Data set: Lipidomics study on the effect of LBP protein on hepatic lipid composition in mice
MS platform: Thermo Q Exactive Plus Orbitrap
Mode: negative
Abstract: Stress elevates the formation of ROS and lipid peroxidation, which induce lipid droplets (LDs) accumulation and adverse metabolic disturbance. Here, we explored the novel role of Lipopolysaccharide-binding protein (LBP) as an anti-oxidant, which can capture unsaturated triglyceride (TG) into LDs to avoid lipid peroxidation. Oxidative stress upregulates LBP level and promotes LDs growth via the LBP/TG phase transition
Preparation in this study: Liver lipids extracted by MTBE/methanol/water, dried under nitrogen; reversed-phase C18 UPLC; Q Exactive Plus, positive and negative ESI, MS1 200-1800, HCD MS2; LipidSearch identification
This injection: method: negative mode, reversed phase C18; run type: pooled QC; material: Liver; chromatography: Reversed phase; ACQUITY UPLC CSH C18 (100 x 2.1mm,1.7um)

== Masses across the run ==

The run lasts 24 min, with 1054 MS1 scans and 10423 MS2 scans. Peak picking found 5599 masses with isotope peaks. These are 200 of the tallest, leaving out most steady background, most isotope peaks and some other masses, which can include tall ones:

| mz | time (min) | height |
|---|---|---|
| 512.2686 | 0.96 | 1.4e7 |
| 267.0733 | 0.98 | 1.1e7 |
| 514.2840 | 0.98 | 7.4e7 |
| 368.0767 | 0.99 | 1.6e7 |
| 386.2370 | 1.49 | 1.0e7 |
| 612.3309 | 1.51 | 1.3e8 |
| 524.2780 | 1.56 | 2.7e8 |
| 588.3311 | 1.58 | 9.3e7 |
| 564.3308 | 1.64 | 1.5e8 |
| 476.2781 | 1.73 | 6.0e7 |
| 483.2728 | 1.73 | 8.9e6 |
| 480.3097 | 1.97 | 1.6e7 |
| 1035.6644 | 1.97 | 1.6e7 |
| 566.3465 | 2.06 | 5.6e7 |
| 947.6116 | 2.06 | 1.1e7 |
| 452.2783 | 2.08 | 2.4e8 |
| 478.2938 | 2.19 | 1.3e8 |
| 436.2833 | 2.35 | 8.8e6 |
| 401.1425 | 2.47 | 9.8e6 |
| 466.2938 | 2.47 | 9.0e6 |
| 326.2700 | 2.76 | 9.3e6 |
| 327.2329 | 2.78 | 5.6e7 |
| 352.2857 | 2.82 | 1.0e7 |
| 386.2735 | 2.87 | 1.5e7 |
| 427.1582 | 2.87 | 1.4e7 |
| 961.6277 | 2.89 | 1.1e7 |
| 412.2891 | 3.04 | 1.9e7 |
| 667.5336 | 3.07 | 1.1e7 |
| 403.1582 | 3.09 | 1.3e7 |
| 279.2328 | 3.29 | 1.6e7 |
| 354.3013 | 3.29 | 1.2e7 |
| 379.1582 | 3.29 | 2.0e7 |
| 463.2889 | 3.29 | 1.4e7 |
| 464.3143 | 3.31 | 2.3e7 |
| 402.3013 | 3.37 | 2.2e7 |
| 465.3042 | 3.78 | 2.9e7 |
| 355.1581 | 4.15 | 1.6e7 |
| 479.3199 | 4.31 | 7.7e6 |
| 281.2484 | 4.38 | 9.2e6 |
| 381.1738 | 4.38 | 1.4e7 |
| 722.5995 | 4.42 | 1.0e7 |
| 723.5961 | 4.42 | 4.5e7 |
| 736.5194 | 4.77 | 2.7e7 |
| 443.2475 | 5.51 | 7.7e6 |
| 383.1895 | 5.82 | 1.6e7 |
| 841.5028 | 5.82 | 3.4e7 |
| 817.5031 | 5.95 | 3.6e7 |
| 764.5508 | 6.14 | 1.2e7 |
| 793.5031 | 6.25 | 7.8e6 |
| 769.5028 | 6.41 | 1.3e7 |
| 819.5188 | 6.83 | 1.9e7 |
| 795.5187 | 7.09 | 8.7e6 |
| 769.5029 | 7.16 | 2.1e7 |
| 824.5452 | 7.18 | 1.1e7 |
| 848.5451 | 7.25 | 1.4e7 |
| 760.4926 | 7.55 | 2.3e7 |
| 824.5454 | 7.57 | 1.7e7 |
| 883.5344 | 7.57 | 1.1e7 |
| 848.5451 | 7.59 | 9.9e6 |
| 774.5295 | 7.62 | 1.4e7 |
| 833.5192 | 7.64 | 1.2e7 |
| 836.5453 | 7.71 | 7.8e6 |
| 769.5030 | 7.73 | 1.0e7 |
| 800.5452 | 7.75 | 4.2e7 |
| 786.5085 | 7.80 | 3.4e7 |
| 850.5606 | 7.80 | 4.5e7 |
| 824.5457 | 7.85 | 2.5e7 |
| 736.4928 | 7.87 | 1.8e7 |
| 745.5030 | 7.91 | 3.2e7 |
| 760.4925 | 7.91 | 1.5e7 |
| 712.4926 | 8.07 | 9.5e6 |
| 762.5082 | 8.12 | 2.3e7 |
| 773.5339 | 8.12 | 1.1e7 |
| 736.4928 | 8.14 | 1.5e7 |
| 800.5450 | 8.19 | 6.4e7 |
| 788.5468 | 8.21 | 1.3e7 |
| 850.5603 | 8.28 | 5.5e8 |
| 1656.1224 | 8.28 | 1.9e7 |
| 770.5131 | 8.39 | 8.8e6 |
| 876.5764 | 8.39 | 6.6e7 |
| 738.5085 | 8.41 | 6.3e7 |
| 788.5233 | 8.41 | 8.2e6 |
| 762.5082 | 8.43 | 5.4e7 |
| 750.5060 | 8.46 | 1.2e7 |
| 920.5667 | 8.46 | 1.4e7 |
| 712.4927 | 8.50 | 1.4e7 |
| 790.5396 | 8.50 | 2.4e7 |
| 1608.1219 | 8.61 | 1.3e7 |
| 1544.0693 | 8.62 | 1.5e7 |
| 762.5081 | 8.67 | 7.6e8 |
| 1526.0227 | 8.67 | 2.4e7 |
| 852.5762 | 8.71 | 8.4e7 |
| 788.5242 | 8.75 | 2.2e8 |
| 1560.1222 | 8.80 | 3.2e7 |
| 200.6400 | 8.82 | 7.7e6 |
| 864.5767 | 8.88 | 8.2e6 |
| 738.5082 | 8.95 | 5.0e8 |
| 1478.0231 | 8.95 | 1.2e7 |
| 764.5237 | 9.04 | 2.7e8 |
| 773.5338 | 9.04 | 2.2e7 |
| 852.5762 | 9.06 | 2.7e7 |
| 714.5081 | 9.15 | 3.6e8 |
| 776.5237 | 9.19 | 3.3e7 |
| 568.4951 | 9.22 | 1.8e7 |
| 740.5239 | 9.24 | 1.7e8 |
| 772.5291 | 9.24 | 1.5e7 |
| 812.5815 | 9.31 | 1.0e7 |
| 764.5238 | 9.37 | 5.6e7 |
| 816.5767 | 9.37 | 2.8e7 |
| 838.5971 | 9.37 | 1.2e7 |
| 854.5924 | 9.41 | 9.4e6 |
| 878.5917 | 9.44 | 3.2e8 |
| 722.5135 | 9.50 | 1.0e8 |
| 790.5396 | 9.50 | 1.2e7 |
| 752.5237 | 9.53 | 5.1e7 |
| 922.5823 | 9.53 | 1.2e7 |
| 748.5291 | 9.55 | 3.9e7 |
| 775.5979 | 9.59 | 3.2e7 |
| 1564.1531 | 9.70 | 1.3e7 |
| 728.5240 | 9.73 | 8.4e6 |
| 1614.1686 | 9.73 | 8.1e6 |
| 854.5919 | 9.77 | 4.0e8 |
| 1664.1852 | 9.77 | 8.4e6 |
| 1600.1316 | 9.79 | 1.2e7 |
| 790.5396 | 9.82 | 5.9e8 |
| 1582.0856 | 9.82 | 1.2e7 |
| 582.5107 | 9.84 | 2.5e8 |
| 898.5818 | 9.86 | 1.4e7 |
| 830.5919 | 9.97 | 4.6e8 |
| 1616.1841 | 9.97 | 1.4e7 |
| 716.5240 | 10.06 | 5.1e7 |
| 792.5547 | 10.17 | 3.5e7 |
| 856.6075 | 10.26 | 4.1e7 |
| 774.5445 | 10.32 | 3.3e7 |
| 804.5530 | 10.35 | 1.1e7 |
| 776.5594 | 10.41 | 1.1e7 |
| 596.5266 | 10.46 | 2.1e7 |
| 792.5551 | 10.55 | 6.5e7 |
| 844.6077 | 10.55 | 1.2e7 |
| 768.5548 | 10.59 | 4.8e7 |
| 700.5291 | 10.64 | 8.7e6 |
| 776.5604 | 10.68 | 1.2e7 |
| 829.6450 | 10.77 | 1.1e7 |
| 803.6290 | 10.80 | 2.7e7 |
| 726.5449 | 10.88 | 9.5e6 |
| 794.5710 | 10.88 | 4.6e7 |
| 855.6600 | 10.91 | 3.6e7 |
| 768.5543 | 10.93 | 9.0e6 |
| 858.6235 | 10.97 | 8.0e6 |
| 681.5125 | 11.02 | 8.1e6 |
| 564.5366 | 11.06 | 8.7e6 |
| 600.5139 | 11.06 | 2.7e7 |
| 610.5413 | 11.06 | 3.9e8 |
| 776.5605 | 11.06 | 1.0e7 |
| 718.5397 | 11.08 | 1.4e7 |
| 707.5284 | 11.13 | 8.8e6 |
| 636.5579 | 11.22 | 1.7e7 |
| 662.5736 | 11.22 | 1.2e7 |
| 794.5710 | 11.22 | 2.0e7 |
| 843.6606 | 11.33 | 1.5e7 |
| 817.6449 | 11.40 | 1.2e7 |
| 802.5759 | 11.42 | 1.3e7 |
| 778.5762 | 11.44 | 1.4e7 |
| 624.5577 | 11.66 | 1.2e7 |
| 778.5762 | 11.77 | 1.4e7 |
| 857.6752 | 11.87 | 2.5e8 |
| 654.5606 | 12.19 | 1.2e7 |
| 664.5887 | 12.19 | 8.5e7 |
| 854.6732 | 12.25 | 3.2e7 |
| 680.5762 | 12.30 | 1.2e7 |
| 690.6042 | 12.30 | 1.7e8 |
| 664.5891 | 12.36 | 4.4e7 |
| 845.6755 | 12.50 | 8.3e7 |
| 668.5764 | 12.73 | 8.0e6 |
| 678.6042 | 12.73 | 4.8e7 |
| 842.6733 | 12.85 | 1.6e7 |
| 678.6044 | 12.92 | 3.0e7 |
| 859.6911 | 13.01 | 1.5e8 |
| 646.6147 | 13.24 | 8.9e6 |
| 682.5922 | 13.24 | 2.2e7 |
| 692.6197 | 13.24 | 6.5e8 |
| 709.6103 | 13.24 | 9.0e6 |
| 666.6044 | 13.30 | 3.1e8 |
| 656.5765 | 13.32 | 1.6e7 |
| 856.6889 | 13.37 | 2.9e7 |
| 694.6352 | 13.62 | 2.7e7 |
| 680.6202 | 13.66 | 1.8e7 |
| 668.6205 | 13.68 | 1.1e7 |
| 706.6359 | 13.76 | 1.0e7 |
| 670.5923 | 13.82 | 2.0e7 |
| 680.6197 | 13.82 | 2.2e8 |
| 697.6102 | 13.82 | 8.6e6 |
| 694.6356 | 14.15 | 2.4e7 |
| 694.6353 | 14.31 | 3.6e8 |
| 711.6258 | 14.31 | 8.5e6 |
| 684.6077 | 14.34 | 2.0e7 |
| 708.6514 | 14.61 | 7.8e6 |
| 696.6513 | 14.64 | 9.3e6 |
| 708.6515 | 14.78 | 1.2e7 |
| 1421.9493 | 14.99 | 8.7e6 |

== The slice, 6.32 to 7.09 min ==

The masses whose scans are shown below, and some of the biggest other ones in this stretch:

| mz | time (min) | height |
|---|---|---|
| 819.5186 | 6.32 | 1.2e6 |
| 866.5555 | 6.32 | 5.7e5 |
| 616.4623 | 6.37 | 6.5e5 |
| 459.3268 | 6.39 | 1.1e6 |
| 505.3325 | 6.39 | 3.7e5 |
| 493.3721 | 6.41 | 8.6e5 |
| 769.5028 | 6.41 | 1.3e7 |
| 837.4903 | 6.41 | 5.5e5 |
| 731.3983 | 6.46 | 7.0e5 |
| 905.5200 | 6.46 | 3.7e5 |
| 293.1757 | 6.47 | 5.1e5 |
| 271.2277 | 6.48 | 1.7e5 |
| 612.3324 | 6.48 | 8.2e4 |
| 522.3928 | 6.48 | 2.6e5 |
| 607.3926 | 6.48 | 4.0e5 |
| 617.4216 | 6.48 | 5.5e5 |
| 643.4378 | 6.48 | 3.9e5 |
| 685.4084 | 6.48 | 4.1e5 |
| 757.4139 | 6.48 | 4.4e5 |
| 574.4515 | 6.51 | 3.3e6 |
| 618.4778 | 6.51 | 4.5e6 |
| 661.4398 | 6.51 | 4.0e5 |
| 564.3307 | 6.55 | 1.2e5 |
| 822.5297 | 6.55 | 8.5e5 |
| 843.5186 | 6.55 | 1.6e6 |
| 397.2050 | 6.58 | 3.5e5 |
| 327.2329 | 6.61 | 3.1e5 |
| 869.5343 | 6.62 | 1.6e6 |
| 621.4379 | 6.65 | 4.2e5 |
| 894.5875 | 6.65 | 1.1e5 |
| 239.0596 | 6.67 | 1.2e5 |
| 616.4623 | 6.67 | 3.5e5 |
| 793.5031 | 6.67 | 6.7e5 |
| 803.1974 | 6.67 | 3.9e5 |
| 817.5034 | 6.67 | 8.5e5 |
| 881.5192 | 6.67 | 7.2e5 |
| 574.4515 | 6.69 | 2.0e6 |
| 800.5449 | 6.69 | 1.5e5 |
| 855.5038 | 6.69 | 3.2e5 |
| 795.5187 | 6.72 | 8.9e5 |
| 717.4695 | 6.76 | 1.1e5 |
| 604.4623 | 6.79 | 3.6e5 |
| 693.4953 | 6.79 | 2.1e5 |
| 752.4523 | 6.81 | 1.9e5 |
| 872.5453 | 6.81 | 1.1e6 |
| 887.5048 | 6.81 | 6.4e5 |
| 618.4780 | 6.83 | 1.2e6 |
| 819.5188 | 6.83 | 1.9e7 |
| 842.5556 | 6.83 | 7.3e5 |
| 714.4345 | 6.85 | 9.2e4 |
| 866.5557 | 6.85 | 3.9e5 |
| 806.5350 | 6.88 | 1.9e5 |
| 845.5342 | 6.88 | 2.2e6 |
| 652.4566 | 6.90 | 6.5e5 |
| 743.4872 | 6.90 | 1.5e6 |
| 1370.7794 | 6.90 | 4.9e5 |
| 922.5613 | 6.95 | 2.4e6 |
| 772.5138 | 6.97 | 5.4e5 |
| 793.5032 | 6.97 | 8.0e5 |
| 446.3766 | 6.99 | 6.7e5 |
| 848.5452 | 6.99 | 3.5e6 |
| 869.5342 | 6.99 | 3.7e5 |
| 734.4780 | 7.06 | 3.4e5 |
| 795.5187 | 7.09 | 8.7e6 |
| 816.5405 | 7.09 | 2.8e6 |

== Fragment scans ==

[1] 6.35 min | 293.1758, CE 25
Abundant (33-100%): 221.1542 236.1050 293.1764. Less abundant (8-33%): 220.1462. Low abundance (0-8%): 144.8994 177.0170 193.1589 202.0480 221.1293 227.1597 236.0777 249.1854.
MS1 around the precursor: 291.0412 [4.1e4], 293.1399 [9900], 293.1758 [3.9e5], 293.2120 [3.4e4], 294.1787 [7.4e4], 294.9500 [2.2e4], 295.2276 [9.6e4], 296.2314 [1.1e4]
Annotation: Ion formula C17H25O4-; adduct and structure open. Confidence 1.00.
Annotated peaks:
  293.1764 C17H25O4- precursor
  249.1854 C16H25O2-
  236.1050 C13H16O4-•
  221.1542 C14H21O2-
  220.1462 C14H20O2-•
  193.1589 C13H21O-

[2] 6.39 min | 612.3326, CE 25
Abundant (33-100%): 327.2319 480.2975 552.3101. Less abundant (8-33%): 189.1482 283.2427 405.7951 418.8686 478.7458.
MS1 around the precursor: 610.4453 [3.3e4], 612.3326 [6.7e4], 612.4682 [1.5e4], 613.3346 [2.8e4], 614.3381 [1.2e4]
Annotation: Level 3: LPC 22:6 | C30H50NO7P | [M+HCOO]-.
Annotated peaks:
  552.3101 C29H47NO7P-
  327.2319 C22H31O2-
  283.2427 C21H31-

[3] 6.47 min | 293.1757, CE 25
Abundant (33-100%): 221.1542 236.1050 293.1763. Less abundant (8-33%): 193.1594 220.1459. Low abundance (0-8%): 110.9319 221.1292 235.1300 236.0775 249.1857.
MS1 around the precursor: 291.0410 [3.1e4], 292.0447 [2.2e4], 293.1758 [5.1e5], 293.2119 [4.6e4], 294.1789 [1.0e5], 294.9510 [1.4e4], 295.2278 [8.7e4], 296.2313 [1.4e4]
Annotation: Ion formula C17H25O4-; adduct and structure open. Confidence 1.00.
Annotated peaks:
  293.1763 C17H25O4- precursor
  249.1857 C16H25O2-
  236.1050 C13H16O4-•
  221.1542 C14H21O2-
  220.1459 C14H20O2-•
  193.1594 C13H21O-

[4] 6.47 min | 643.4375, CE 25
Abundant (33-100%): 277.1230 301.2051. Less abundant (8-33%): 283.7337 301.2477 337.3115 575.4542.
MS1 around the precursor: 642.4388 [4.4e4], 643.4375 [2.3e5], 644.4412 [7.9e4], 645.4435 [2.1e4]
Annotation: Best ion formula, uncertain: C34H63N2O7S-. This scan alone may not settle the call. Confidence 0.87.
Annotated peaks:
  337.3115 C22H41O2-
  301.2051 C19H27NO2-•

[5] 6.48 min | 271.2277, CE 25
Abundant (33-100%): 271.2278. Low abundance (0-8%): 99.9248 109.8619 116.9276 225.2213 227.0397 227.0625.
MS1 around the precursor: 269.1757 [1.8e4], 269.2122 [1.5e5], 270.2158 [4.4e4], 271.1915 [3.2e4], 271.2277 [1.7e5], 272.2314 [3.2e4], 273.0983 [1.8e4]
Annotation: Best ion formula, uncertain: C16H31O3-. This scan alone may not settle the call.

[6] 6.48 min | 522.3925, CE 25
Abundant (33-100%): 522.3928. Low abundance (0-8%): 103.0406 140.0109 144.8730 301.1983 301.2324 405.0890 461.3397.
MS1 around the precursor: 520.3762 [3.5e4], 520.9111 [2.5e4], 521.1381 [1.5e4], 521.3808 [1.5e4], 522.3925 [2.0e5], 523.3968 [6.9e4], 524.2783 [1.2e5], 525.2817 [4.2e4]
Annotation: Best ion formula, uncertain: C27H57NO6P-. Confidence 0.62.
Annotated peaks:
  522.3928 C27H57NO6P- precursor
  461.3397 C25H50O5P-
  140.0109 C2H7NO4P-
  103.0406 C4H7O3-
Ranked candidates for C27H58NO6P [M-H]-:
  0.28 Edelfosine, CCCCCCCCCCCCCCCCCCOCC(COP(=O)([O-])OCC[N+](C)(C)C)OC
  0.72 something else

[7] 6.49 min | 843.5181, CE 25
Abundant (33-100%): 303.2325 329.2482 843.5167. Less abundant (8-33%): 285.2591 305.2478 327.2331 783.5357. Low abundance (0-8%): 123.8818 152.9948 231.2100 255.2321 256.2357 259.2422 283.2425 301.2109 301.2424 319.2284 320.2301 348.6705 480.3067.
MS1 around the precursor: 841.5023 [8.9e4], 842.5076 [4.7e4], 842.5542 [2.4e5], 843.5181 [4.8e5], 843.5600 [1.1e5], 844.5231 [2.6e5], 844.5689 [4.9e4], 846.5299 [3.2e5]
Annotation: Fragments are those of a phosphatidylglycerol (or its isomer BMP). Mass fits PG 20:4_22:5, C48H77O10P, as [M-H]-.
Annotated peaks:
  843.5167 C48H76O10P- precursor
  329.2482 C22H33O2-
  327.2331 C22H31O2-
  319.2284 C20H31O3-
  305.2478 C20H33O2-
  303.2325 C20H31O2-
  285.2591 C21H33-
  259.2422 C19H31-
  255.2321 C16H31O2-

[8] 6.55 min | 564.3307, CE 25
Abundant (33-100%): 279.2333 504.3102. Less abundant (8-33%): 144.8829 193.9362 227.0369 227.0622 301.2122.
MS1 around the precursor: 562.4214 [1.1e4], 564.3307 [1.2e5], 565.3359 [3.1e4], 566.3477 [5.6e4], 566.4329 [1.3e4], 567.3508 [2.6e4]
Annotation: Fragments are those of a lysophosphatidylcholine. Mass fits LPC 18:2, C26H50NO7P, as [M+HCOO]-.
Annotated peaks:
  504.3102 C25H47NO7P-
  279.2333 C18H31O2-

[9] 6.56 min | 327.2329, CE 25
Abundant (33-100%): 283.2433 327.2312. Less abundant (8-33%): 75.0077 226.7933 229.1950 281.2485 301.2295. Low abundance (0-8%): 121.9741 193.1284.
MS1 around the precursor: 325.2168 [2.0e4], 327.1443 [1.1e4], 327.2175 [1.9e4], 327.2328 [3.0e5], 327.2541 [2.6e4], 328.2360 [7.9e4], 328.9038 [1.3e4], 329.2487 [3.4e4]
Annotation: Ion formula C22H31O2-; adduct and structure open. May be an in-source fragment. Confidence 0.96.
Annotated peaks:
  327.2312 C22H31O2- precursor
  283.2433 C21H31-
  229.1950 C17H25-

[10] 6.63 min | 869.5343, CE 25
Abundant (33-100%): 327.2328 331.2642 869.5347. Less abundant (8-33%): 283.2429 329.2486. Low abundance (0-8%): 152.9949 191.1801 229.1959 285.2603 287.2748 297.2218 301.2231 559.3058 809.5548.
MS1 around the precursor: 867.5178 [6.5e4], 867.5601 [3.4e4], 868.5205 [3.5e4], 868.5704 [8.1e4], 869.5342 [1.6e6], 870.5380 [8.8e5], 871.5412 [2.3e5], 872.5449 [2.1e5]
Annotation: Lipid: PG 44:10 (C50H79O10P, [M-H]-). Only the total of carbons and double bonds is known.
Annotated peaks:
  869.5347 C50H78O10P- precursor
  331.2642 C22H35O2-
  329.2486 C22H33O2-
  327.2328 C22H31O2-
  283.2429 C21H31-
  152.9949 C3H6O5P-

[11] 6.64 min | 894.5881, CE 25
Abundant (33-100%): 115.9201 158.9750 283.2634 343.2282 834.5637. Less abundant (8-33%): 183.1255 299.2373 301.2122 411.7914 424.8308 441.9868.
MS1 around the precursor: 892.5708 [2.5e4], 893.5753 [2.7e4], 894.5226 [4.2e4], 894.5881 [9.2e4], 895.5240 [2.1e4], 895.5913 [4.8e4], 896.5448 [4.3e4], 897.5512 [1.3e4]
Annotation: [M+HCOO]- of PC 40:6;O, C48H84NO9P. Confidence 0.90.
Annotated peaks:
  834.5637 C47H81NO9P-
  343.2282 C22H31O3-
  299.2373 C21H31O-
  283.2634 C18H35O2-

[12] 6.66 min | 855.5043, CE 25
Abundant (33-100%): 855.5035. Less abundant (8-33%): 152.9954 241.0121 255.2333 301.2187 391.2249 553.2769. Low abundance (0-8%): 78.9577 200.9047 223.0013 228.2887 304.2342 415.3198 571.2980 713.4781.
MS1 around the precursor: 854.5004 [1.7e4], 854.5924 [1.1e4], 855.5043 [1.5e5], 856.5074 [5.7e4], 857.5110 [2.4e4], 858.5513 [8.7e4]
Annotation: The fragments point to phosphatidylinositol: PI 16:0_20:5, C45H77O13P, [M-H]-. Double-bond positions are not determined.
Annotated peaks:
  855.5035 C45H76O13P- precursor
  553.2769 C25H46O11P-
  391.2249 C19H36O6P-
  255.2333 C16H31O2-
  241.0121 C6H10O8P-
  223.0013 C6H8O7P-
  152.9954 C3H6O5P-

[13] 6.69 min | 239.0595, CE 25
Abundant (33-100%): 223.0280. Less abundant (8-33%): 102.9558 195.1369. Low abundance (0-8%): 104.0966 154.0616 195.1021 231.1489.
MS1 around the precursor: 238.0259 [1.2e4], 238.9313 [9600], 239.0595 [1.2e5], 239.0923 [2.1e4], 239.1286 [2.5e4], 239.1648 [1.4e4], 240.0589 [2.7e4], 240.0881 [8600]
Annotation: Formula candidates: C8H15O6S- 0.20. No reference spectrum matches.

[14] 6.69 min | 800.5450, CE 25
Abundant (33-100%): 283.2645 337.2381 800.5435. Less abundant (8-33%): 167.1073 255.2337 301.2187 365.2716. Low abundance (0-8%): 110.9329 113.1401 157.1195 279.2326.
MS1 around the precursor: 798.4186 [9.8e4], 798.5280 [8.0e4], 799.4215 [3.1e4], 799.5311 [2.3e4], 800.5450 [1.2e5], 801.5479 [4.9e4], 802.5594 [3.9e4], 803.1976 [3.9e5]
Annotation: Ion C43H79NO10P-, likely [M-H]- of C43H80NO10P; structure open. Confidence 0.93. Likely class: Glycerophospholipids.
Annotated peaks:
  800.5435 C43H79NO10P- precursor
  365.2716 C25H35NO-•
  337.2381 C20H33O4-
  283.2645 C18H35O2-
  279.2326 C18H31O2-
  255.2337 C16H31O2-
  167.1073 C10H15O2-

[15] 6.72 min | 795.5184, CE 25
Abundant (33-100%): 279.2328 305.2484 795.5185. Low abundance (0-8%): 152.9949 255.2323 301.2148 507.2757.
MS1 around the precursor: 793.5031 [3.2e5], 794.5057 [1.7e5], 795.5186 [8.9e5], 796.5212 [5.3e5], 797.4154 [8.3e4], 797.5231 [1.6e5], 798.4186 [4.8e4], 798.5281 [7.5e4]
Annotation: phosphatidylglycerol (or its isomer BMP); PG 18:2_20:3; C44H77O10P; [M-H]-.
Annotated peaks:
  795.5185 C44H76O10P- precursor
  305.2484 C20H33O2-
  279.2328 C18H31O2-

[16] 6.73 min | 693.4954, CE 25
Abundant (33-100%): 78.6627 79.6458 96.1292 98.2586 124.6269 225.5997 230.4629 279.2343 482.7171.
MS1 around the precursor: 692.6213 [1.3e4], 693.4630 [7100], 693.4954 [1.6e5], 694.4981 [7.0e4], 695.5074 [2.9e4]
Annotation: Best ion formula, uncertain: C40H69O9-. Much of the strong signal is not assigned to this ion.

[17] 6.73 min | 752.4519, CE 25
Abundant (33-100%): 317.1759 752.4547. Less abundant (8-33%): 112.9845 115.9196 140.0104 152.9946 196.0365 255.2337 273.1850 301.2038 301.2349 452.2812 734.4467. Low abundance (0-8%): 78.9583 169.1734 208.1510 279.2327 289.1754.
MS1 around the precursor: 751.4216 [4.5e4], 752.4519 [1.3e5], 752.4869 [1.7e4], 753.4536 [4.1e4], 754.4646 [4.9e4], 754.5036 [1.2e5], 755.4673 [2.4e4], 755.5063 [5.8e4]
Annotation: Ion C40H67NO10P-, likely [M-H]- of C40H68NO10P; structure open. Confidence 0.91.
Annotated peaks:
  752.4547 C40H67NO10P- precursor
  452.2812 C28H38NO4-
  317.1759 C19H25O4-
  301.2038 C19H27NO2-•
  279.2327 C18H31O2-
  273.1850 C18H25O2-
  255.2337 C16H31O2-
  140.0104 C6H4O4-•
  78.9583 O3P-

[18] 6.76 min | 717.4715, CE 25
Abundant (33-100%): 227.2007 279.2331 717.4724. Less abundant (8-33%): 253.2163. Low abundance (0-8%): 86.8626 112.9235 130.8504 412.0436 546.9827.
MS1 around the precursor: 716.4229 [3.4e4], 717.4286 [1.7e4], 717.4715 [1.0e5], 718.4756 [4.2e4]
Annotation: Ion C38H70O10P-, likely [M-H]- of C38H71O10P; structure open. Confidence 0.98. Likely class: Glycerophospholipids.
Annotated peaks:
  717.4724 C38H70O10P- precursor
  279.2331 C18H31O2-
  253.2163 C16H29O2-
  227.2007 C14H27O2-

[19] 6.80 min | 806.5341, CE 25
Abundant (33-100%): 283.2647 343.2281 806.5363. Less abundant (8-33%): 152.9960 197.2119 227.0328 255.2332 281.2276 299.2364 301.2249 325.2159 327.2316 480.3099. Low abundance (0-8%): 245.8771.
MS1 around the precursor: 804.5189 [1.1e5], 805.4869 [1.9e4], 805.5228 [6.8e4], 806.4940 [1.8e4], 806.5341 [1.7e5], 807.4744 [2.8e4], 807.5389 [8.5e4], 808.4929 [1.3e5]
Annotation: Ion formula C45H77NO9P-; adduct and structure open. Confidence 1.00. Likely class: Glycerophospholipids.
Annotated peaks:
  806.5363 C45H77NO9P- precursor
  480.3099 C23H47NO7P-
  343.2281 C22H31O3-
  283.2647 C18H35O2-
  281.2276 C21H29-
  255.2332 C16H31O2-
  227.0328 C6H12O7P-
  152.9960 C3H6O5P-

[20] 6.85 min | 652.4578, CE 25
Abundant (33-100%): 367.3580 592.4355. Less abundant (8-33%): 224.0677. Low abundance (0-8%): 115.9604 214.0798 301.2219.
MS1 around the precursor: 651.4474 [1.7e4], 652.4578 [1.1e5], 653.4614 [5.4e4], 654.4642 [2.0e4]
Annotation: Level 3: LPC 24:0 | C32H66NO7P | [M+HCOO]-.
Annotated peaks:
  592.4355 C31H63NO7P-
  367.3580 C24H47O2-

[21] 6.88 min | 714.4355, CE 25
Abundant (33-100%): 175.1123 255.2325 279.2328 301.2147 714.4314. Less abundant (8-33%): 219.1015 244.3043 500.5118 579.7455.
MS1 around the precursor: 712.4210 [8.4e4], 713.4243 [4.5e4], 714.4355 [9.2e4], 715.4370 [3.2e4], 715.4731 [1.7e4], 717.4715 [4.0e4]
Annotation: No formula scored well. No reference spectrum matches.

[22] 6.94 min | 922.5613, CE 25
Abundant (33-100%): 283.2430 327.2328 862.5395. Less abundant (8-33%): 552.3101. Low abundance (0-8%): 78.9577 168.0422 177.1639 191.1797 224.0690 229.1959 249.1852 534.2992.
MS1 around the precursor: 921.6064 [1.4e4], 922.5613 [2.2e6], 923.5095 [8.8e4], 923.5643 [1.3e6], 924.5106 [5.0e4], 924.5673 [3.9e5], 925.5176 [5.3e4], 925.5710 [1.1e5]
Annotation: phosphatidylcholine; PC 22:6_22:6; C52H80NO8P; [M+HCOO]-. Chain lengths come from the fragments; sn-positions and double-bond positions are open.
Annotated peaks:
  862.5395 C51H77NO8P-
  327.2328 C22H31O2-
  283.2430 C21H31-
  229.1959 C17H25-
  168.0422 C4H11NO4P-

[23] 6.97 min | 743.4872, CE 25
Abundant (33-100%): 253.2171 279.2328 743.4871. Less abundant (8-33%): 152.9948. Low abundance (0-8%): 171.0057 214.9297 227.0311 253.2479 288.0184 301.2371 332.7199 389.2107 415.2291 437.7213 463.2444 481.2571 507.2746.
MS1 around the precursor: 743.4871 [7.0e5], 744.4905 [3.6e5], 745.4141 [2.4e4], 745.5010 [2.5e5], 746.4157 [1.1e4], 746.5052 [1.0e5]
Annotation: Fragments are those of a phosphatidylglycerol (or its isomer BMP). Mass fits PG 16:1_18:2, C40H73O10P, as [M-H]-.
Annotated peaks:
  743.4871 C40H72O10P- precursor
  481.2571 C22H42O9P-
  279.2328 C18H31O2-
  253.2171 C16H29O2-
  152.9948 C3H6O5P-

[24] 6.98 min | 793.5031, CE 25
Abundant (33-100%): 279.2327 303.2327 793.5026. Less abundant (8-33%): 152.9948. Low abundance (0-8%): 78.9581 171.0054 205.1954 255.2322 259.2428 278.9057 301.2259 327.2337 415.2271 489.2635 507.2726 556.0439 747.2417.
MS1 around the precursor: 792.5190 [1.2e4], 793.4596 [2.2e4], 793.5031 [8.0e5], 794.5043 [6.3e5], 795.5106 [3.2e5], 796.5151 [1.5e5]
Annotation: Fragments are those of a phosphatidylglycerol (or its isomer BMP). Mass fits PG 18:2_20:4, C44H75O10P, as [M-H]-.
Annotated peaks:
  793.5026 C44H74O10P- precursor
  507.2726 C24H44O9P-
  303.2327 C20H31O2-
  279.2327 C18H31O2-
  259.2428 C19H31-
  152.9948 C3H6O5P-

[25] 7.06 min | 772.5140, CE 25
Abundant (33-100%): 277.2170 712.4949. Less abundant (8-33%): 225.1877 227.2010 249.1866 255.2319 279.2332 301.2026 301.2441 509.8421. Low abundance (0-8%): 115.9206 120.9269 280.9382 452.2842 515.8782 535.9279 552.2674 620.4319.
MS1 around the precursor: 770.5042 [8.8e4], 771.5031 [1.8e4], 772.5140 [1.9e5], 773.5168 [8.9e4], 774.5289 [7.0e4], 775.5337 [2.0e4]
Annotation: The fragments point to phosphatidylcholine: PC 14:0_18:3, C40H74NO8P, [M+HCOO]-. Double-bond positions are not determined.
Annotated peaks:
  620.4319 C39H58NO5-
  301.2026 C16H29O5-
  279.2332 C18H31O2-
  277.2170 C18H29O2-
  255.2319 C16H31O2-
  249.1866 C16H25O2-
  227.2010 C14H27O2-

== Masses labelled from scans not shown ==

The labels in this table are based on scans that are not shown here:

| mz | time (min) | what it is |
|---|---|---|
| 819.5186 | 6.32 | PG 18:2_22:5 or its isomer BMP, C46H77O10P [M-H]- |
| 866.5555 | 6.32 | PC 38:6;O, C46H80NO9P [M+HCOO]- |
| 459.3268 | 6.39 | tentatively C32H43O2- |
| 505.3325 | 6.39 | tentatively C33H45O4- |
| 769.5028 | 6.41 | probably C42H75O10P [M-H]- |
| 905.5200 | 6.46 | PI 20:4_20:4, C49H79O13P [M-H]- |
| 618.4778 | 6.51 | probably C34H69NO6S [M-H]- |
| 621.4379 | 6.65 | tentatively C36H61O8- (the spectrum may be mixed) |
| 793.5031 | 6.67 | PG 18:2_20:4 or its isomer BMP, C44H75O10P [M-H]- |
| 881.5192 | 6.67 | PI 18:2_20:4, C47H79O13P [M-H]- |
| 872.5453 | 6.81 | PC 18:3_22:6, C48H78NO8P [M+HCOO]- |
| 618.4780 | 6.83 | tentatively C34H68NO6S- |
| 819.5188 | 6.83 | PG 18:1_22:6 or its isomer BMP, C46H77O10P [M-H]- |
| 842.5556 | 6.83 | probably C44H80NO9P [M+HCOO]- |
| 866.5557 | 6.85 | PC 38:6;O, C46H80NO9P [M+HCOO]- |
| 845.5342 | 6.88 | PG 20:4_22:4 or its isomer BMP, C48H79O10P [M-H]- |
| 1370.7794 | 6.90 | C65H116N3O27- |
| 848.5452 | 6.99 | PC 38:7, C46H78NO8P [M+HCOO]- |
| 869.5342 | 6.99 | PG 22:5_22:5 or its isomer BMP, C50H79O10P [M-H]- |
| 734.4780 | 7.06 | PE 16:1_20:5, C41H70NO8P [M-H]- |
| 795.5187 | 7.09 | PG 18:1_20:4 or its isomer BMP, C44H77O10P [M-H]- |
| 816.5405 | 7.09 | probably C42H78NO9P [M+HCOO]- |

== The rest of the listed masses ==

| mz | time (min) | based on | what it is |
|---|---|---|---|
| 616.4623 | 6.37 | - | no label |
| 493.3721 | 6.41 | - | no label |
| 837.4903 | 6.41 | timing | probably [M-H+HCOONa]- of the molecule that gives 769.5028 (C42H75O10P) |
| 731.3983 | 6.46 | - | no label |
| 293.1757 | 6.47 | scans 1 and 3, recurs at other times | C17H25O4- (perhaps background, or a peak's tail) |
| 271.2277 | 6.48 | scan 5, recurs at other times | tentatively C16H31O3- (perhaps background, or a peak's tail) |
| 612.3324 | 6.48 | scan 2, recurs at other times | LPC 22:6, C30H50NO7P [M+HCOO]- (perhaps background, or a peak's tail) |
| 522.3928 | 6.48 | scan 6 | tentatively C27H57NO6P- |
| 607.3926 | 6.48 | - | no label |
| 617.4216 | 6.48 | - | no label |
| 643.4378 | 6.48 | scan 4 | tentatively C34H63N2O7S- |
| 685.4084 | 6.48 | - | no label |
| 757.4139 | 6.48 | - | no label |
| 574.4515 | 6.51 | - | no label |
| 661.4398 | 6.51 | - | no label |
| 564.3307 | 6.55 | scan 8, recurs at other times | LPC 18:2, C26H50NO7P [M+HCOO]- (perhaps background, or a peak's tail) |
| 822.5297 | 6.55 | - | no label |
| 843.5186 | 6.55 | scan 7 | PG 20:4_22:5 or its isomer BMP, C48H77O10P [M-H]- |
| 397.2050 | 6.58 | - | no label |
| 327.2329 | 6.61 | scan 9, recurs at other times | C22H31O2- (perhaps background, or a peak's tail) |
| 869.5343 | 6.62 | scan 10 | PG 44:10 or its isomer BMP, C50H79O10P [M-H]- |
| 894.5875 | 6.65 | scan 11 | PC 40:6;O, C48H84NO9P [M+HCOO]- |
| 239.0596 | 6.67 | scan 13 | no label |
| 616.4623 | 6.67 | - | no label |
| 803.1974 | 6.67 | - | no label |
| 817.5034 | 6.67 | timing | probably [M+Na-2H]- of the molecule that gives 795.5187 (PG 18:2_20:3 or its isomer BMP) |
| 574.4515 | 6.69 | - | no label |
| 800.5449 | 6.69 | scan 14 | probably C43H80NO10P [M-H]- |
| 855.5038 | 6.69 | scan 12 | PI 16:0_20:5, C45H77O13P [M-H]- |
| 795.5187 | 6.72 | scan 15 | PG 18:2_20:3 or its isomer BMP, C44H77O10P [M-H]- |
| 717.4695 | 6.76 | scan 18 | probably C38H71O10P [M-H]- |
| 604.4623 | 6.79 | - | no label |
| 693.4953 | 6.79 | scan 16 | tentatively C40H69O9- (the spectrum may be mixed) |
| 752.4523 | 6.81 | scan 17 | probably C40H68NO10P [M-H]- |
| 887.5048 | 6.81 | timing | probably [M-H+HCOONa]- of the molecule that gives 819.5188 (PG 18:1_22:6 or its isomer BMP) |
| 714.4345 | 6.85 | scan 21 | no label |
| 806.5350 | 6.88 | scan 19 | C45H77NO9P- |
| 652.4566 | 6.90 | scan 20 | LPC 24:0, C32H66NO7P [M+HCOO]- |
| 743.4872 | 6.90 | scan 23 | PG 16:1_18:2 or its isomer BMP, C40H73O10P [M-H]- |
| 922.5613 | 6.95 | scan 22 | PC 22:6_22:6, C52H80NO8P [M+HCOO]- |
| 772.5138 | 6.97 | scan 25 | PC 14:0_18:3, C40H74NO8P [M+HCOO]- |
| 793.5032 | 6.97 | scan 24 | PG 18:2_20:4 or its isomer BMP, C44H75O10P [M-H]- |
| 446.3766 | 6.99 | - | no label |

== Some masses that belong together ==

- At 6.41 min, 2 masses probably come from one molecule, C42H75O10P: 769.5028 [M-H]- and 837.4903 [M-H+HCOONa]-.
- At 6.72 min, 2 masses probably come from one molecule, PG 18:2_20:3 or its isomer BMP (C44H77O10P): 795.5187 [M-H]- and 817.5034 [M+Na-2H]-.
- At 6.83 min, 2 masses probably come from one molecule, PG 18:1_22:6 or its isomer BMP (C46H77O10P): 819.5188 [M-H]- and 887.5048 [M-H+HCOONa]-.